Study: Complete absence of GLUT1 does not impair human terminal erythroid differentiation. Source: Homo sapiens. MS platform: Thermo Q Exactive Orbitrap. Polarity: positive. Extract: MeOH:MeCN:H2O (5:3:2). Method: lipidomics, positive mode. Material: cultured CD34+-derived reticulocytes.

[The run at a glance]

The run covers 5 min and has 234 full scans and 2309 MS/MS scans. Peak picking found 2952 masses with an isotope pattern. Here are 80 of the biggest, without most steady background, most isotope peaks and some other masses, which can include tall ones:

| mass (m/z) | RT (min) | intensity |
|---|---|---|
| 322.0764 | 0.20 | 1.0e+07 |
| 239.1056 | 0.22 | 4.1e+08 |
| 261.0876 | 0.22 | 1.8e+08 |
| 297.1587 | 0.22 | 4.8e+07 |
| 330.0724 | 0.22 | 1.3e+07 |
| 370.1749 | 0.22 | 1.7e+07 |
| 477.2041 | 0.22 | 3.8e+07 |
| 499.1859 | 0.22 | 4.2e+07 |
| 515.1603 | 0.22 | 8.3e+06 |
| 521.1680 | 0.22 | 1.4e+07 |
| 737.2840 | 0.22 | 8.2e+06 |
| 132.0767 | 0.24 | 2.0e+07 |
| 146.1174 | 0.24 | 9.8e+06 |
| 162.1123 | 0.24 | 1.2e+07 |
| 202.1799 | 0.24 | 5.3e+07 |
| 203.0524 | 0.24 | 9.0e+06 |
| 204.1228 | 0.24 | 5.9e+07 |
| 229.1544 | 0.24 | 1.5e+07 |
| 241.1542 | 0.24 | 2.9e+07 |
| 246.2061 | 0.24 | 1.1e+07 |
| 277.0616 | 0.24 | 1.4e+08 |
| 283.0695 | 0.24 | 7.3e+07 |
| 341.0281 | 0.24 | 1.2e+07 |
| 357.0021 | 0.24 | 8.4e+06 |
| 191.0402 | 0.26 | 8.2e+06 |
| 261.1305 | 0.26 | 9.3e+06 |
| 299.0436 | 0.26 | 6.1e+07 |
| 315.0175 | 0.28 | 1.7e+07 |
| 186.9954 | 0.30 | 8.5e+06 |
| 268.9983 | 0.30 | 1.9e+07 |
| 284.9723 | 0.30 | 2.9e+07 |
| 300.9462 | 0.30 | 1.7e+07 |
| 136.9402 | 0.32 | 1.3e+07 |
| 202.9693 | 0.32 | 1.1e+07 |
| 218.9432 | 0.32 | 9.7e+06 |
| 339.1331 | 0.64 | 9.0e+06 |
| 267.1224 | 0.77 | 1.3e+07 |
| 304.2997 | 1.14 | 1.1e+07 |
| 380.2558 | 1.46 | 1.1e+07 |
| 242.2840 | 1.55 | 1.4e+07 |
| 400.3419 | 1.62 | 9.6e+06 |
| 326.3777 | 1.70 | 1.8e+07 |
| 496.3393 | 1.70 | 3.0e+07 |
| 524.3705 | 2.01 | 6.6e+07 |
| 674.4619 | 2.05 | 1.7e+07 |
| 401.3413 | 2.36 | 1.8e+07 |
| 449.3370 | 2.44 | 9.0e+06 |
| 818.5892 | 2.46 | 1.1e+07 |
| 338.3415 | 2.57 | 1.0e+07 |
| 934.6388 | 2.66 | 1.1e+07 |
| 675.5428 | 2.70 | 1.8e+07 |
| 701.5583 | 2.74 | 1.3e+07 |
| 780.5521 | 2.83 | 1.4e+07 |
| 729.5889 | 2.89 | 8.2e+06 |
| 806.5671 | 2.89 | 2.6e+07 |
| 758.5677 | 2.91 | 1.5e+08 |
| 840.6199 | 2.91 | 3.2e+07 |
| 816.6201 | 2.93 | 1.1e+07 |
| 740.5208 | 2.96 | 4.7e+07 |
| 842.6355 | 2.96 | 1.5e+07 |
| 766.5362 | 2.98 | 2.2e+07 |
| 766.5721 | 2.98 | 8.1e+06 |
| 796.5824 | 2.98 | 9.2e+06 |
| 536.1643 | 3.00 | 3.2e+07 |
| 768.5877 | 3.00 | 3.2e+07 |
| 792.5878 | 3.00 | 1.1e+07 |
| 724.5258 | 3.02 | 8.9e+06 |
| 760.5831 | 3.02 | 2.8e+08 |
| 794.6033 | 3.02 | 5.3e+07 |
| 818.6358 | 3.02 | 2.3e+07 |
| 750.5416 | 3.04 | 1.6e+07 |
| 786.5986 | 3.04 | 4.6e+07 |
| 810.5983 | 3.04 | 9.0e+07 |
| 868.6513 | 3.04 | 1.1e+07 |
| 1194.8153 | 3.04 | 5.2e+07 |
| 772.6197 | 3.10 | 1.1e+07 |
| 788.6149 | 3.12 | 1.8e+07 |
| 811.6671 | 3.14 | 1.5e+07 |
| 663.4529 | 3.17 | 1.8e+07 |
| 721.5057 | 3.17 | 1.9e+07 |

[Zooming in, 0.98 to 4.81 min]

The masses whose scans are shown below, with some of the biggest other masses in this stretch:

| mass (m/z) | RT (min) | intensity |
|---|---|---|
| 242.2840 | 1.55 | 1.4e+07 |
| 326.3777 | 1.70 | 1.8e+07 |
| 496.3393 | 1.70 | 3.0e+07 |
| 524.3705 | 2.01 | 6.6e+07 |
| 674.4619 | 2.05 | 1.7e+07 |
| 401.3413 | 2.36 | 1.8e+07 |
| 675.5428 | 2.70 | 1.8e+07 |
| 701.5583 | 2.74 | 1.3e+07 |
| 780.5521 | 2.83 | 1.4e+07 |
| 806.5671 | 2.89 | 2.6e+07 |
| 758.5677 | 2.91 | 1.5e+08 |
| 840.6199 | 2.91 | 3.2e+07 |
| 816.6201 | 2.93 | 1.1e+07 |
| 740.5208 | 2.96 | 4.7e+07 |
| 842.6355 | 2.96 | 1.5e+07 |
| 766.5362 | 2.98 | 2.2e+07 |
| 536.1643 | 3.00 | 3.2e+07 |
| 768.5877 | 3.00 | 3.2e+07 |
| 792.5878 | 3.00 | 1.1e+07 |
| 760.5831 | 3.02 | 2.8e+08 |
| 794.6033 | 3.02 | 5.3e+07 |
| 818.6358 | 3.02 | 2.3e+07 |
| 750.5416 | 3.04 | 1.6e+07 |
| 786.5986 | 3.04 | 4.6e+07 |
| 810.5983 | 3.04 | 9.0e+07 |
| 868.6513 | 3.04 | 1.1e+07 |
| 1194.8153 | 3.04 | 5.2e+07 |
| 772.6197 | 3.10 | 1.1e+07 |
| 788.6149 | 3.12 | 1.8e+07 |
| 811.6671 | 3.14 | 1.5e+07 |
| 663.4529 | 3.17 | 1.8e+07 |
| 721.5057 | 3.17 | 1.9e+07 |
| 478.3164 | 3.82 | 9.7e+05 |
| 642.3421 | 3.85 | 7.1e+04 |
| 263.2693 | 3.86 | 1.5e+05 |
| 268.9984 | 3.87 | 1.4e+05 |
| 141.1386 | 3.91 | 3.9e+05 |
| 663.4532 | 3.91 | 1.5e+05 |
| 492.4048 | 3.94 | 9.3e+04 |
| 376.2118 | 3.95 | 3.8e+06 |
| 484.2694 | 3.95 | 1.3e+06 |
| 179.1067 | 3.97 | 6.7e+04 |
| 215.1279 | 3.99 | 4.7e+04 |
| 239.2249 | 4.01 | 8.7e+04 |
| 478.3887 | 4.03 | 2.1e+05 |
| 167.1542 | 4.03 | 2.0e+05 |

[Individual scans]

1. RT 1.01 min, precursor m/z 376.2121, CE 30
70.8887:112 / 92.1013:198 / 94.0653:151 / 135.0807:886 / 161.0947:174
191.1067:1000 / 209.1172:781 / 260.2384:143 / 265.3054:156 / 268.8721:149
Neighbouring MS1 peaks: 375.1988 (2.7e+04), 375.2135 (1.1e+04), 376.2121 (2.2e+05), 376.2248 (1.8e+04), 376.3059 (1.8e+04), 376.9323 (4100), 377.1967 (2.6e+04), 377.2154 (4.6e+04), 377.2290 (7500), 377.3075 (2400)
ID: [M+NH4]+ of C21H26O5, probably Bisphenol A (2,3-dihydroxypropyl) glycidyl ether, CC(C)(c1ccc(OCC(O)CO)cc1)c1ccc(OCC2CO2)cc1. (p = 0.86). Likely class: Benzene and substituted derivatives.
Annotated peaks: 135.0807 C9H11O+; 191.1067 C12H15O2+ (piece *C(C)(C)c1ccc(OCC2CO2)cc1); 209.1172 C12H17O3+ (piece *C(C)(C)c1ccc(OCC(O)CO)cc1); 260.2384 C18H30N+ loss of C3O5
Candidates for C21H26O5 [M+NH4]+, with the chance of each: 0.86 Bisphenol A (2,3-dihydroxypropyl) glycidyl ether, CC(C)(c1ccc(OCC(O)CO)cc1)c1ccc(OCC2CO2)cc1; 0.14 none of these

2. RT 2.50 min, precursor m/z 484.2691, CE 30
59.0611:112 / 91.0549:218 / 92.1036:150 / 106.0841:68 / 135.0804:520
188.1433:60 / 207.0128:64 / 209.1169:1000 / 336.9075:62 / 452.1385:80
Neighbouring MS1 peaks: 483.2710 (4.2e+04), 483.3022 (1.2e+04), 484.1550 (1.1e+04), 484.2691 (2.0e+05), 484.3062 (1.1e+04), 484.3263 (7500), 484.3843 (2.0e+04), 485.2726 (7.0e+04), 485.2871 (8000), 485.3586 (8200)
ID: Likely formula C28H34O6 ([M+NH4]+, ion C28H38NO6+). (p = 0.96). Likely class: Benzene and substituted derivatives.
Annotated peaks: 91.0549 C7H7+; 135.0804 C9H11O+; 188.1433 C13H18N+; 209.1169 C12H17O3+
Candidates for C28H34O6 [M+NH4]+, with the chance of each: 0.22 CC(C)(c1ccc(OCC(O)CO)cc1)c1ccc(OCC(O)COCc2ccccc2)cc1 (in silico); 0.78 none of these

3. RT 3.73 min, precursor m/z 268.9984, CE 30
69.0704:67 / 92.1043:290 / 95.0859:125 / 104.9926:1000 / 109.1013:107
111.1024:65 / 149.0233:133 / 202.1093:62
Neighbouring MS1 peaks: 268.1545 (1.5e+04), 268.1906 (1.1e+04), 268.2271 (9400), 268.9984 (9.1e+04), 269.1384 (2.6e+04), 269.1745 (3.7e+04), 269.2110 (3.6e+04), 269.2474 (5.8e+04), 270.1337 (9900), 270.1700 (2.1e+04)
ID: Reads as salt cluster ion (C6H9O6Na4+). (p = 0.97) The spectrum may be mixed.

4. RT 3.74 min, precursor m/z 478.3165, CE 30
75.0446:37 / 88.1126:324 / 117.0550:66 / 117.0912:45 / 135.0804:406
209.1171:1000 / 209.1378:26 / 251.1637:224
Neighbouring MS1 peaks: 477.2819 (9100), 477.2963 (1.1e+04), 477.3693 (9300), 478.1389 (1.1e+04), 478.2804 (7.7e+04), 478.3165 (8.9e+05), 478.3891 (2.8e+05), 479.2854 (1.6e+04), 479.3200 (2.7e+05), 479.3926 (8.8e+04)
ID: Ion formula probably C27H44NO6+. (p = 0.81). Likely class: Benzene and substituted derivatives.
Annotated peaks: 117.0550 C5H9O3+; 117.0912 C6H13O2+; 135.0804 C9H11O+; 209.1171 C12H17O3+

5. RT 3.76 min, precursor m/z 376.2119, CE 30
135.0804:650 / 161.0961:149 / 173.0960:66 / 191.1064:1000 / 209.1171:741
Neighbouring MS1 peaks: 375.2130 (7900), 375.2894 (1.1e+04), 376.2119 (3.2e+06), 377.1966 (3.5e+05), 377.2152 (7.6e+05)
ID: [M+NH4]+ of C21H26O5, probably Bisphenol A (2,3-dihydroxypropyl) glycidyl ether, CC(C)(c1ccc(OCC(O)CO)cc1)c1ccc(OCC2CO2)cc1. (p = 0.88). Likely class: Benzene and substituted derivatives.
Annotated peaks: 135.0804 C9H11O+; 161.0961 C11H13O+; 173.0960 C12H13O+; 191.1064 C12H15O2+ (piece *C(C)(C)c1ccc(OCC2CO2)cc1); 209.1171 C12H17O3+ (piece *C(C)(C)c1ccc(OCC(O)CO)cc1)
Candidates for C21H26O5 [M+NH4]+, with the chance of each: 0.88 Bisphenol A (2,3-dihydroxypropyl) glycidyl ether, CC(C)(c1ccc(OCC(O)CO)cc1)c1ccc(OCC2CO2)cc1; 0.12 none of these

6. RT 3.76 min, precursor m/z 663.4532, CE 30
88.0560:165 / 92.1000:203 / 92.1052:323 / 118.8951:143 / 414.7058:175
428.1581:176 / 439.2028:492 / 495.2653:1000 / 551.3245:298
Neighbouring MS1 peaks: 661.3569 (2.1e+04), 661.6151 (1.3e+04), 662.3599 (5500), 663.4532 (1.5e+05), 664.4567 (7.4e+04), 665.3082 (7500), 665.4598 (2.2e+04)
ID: [M+H]+ of C42H63O4P; best candidate, uncertain: Tris(2,4-di-tert-butylphenyl)phosphate, CC(C)(C)c1ccc(OP(=O)(Oc2ccc(C(C)(C)C)cc2C(C)(C)C)Oc2ccc(C(C)(C)C)cc2C(C)(C)C)c(C(C)(C)C)c1.

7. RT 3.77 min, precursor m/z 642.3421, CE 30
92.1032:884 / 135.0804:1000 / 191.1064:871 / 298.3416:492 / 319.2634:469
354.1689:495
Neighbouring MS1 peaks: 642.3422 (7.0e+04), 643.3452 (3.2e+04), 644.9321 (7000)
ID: Ion formula probably C39H48NO7+. (p = 0.54).
Annotated peaks: 135.0804 C9H11O+; 191.1064 C12H15O2+; 319.2634 C21H35O2+; 354.1689 C18H26O7+•
Candidates for C39H44O7 [M+NH4]+, with the chance of each: 0.16 CC(C)(c1ccc(OCC(O)COc2ccc(C(C)(C)c3ccc(OCC4CO4)cc3)cc2)cc1)c1ccc(OCC2CO2)cc1; 0.84 none of these

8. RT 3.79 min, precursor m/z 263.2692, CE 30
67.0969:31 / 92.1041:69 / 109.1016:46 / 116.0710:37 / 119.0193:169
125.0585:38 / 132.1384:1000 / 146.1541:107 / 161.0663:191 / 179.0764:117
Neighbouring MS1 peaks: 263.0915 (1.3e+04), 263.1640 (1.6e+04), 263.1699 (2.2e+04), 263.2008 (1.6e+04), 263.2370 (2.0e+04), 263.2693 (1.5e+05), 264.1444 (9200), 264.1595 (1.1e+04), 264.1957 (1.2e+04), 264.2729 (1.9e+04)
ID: Ion formula probably C14H35N2O2+. (p = 0.83).
Annotated peaks: 109.1016 C8H13+; 132.1384 C7H18NO+ loss of C7H17NO; 146.1541 C8H20NO+ loss of C6H15NO

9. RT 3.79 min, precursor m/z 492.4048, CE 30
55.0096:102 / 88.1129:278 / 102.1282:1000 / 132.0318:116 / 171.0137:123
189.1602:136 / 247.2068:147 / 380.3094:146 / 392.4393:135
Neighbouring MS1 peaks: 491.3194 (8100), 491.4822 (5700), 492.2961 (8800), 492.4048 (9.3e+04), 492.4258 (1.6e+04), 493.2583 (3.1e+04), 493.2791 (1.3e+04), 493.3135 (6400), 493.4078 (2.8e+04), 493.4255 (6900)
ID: Ion formula probably C30H54NO4+. (p = 0.58).
Annotated peaks: 88.1129 C5H14N+; 102.1282 C6H16N+; 247.2068 C17H27O+; 380.3094 C27H40O+•

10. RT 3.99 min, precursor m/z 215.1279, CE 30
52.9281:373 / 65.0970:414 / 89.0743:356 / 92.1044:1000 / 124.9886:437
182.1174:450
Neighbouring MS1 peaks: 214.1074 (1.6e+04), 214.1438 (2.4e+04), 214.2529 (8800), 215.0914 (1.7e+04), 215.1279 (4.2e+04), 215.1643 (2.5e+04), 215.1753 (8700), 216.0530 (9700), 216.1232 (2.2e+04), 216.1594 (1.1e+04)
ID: Ion formula probably C11H19O4+. This scan alone may not settle the call. Some main peaks are unassigned, so the spectrum may be mixed. The spectrum may be mixed.

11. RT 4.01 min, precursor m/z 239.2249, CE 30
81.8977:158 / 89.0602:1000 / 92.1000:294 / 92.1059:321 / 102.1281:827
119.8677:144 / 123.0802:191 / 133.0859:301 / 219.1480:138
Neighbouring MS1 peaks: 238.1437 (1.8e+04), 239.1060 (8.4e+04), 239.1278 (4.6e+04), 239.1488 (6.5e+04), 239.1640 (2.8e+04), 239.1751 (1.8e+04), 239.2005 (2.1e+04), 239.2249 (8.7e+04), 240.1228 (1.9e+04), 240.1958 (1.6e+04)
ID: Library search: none. Formula: undetermined. By mass alone: 102.1281 C6H16N+. The spectrum may be mixed.

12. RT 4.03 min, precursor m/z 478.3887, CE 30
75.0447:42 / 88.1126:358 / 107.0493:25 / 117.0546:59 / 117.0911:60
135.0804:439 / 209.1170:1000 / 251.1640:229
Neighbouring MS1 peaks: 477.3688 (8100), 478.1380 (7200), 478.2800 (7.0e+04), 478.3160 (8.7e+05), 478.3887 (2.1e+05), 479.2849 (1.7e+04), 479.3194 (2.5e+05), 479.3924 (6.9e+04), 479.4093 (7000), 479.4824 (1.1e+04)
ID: Ion formula probably C29H52NO4+. (p = 0.62) The spectrum may be mixed.
Annotated peaks: 75.0447 C3H7O2+; 88.1126 C5H14N+; 117.0546 C5H9O3+; 117.0911 C6H13O2+; 135.0804 C9H11O+; 209.1170 C12H17O3+; 251.1640 C15H23O3+

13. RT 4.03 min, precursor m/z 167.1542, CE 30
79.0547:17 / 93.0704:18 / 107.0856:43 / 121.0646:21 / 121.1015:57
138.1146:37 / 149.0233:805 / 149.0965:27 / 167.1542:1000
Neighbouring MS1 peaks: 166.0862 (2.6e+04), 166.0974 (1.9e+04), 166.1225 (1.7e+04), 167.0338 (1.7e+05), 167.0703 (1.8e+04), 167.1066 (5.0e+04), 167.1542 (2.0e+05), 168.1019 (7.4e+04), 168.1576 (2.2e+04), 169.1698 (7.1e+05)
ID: Ion formula probably C10H19N2+. The call may need more than this one scan. The spectrum may be mixed.

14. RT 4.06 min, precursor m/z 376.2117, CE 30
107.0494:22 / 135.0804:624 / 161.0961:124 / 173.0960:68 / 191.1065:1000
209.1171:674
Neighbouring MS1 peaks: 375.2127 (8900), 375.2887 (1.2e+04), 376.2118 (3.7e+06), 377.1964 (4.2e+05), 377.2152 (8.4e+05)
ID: [M+NH4]+ of C21H26O5, probably Bisphenol A (2,3-dihydroxypropyl) glycidyl ether, CC(C)(c1ccc(OCC(O)CO)cc1)c1ccc(OCC2CO2)cc1. (p = 0.88). Likely class: Benzene and substituted derivatives.
Annotated peaks: 135.0804 C9H11O+; 161.0961 C11H13O+; 173.0960 C12H13O+; 191.1065 C12H15O2+ (piece *C(C)(C)c1ccc(OCC2CO2)cc1); 209.1171 C12H17O3+ (piece *C(C)(C)c1ccc(OCC(O)CO)cc1)
Candidates for C21H26O5 [M+NH4]+, with the chance of each: 0.88 Bisphenol A (2,3-dihydroxypropyl) glycidyl ether, CC(C)(c1ccc(OCC(O)CO)cc1)c1ccc(OCC2CO2)cc1; 0.12 none of these

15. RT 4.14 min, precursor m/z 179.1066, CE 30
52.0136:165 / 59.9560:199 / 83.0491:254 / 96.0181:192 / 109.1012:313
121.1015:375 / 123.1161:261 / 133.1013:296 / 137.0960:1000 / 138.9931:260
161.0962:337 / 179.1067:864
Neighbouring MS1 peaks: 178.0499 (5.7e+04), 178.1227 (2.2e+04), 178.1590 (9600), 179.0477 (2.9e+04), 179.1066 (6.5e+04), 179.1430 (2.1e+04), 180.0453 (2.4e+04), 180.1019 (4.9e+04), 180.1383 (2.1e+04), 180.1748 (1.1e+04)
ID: Likely formula C11H14O2 ([M+H]+, ion C11H15O2+). (p = 0.88) The spectrum may be mixed.
Annotated peaks: 83.0491 C5H7O+ loss of C6H8O; 109.1012 C8H13+ loss of C3H2O2; 121.1015 C9H13+ loss of C2H2O2; 133.1013 C10H13+ loss of CH2O2; 137.0960 C9H13O+ loss of C2H2O; 161.0962 C11H13O+ loss of H2O; 179.1067 C11H15O2+ precursor

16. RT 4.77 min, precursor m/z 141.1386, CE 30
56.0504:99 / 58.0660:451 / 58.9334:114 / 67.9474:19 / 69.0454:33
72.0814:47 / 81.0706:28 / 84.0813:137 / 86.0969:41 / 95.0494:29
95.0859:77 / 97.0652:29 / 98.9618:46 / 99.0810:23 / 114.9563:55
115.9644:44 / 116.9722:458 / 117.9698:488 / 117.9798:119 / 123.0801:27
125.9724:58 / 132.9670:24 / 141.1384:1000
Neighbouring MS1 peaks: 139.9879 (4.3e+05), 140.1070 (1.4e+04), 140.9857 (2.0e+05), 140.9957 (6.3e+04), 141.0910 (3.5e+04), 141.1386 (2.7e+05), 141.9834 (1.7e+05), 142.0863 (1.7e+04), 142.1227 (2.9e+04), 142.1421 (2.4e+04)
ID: Ion formula probably C8H17N2+. The spectrum may be mixed.

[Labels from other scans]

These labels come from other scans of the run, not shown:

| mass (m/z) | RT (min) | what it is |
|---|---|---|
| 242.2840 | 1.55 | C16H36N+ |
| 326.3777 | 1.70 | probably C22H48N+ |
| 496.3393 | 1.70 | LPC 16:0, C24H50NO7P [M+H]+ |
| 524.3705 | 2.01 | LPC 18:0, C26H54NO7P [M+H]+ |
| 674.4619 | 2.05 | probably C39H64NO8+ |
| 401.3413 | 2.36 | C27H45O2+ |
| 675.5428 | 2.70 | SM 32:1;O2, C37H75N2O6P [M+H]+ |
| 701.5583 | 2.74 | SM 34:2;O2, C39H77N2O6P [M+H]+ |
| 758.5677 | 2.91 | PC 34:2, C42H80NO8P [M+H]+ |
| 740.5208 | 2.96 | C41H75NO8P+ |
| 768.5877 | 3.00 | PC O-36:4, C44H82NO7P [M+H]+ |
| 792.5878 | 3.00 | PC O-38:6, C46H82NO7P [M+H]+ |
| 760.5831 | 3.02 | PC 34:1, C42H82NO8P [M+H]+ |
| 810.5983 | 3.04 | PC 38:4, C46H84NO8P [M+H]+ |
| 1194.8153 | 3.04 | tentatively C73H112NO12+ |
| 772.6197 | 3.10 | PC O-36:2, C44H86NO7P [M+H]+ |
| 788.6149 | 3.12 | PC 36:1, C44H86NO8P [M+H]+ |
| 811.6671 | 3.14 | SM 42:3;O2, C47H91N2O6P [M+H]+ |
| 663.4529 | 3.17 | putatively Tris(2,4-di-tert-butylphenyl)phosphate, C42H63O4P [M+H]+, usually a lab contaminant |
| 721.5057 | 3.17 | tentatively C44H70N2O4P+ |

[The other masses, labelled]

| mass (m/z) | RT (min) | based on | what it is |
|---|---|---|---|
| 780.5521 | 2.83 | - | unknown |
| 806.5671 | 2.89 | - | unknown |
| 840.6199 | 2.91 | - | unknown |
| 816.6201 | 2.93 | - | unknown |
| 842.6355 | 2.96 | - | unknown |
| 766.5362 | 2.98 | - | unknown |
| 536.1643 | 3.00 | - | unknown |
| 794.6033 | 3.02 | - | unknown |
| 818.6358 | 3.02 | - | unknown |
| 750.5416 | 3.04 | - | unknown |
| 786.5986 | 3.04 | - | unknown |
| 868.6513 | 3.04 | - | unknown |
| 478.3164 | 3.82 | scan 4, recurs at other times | tentatively C27H44NO6+ (perhaps background, or a peak's tail) |
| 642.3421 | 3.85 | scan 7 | tentatively C39H48NO7+ |
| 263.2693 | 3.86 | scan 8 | tentatively C14H35N2O2+ |
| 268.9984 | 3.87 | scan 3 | probably a salt cluster ion |
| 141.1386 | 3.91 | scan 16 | tentatively C8H17N2+ (the spectrum may be mixed) |
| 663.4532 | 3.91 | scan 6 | tentatively Tris(2,4-di-tert-butylphenyl)phosphate, C42H63O4P [M+H]+, usually a lab contaminant |
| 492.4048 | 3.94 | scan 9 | tentatively C30H54NO4+ |
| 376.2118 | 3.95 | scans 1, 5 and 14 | likely Bisphenol A (2,3-dihydroxypropyl) glycidyl ether, C21H26O5 [M+NH4]+, usually a lab contaminant |
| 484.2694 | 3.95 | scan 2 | probably C28H34O6 [M+NH4]+ |
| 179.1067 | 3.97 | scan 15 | probably C11H14O2 [M+H]+ (the spectrum may be mixed) |
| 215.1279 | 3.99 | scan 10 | tentatively C11H19O4+ (the spectrum may be mixed) |
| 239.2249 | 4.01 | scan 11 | unknown |
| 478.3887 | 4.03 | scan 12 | tentatively C29H52NO4+ (the spectrum may be mixed) |
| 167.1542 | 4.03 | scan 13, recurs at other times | tentatively C10H19N2+ (the spectrum may be mixed) (perhaps background, or a peak's tail) |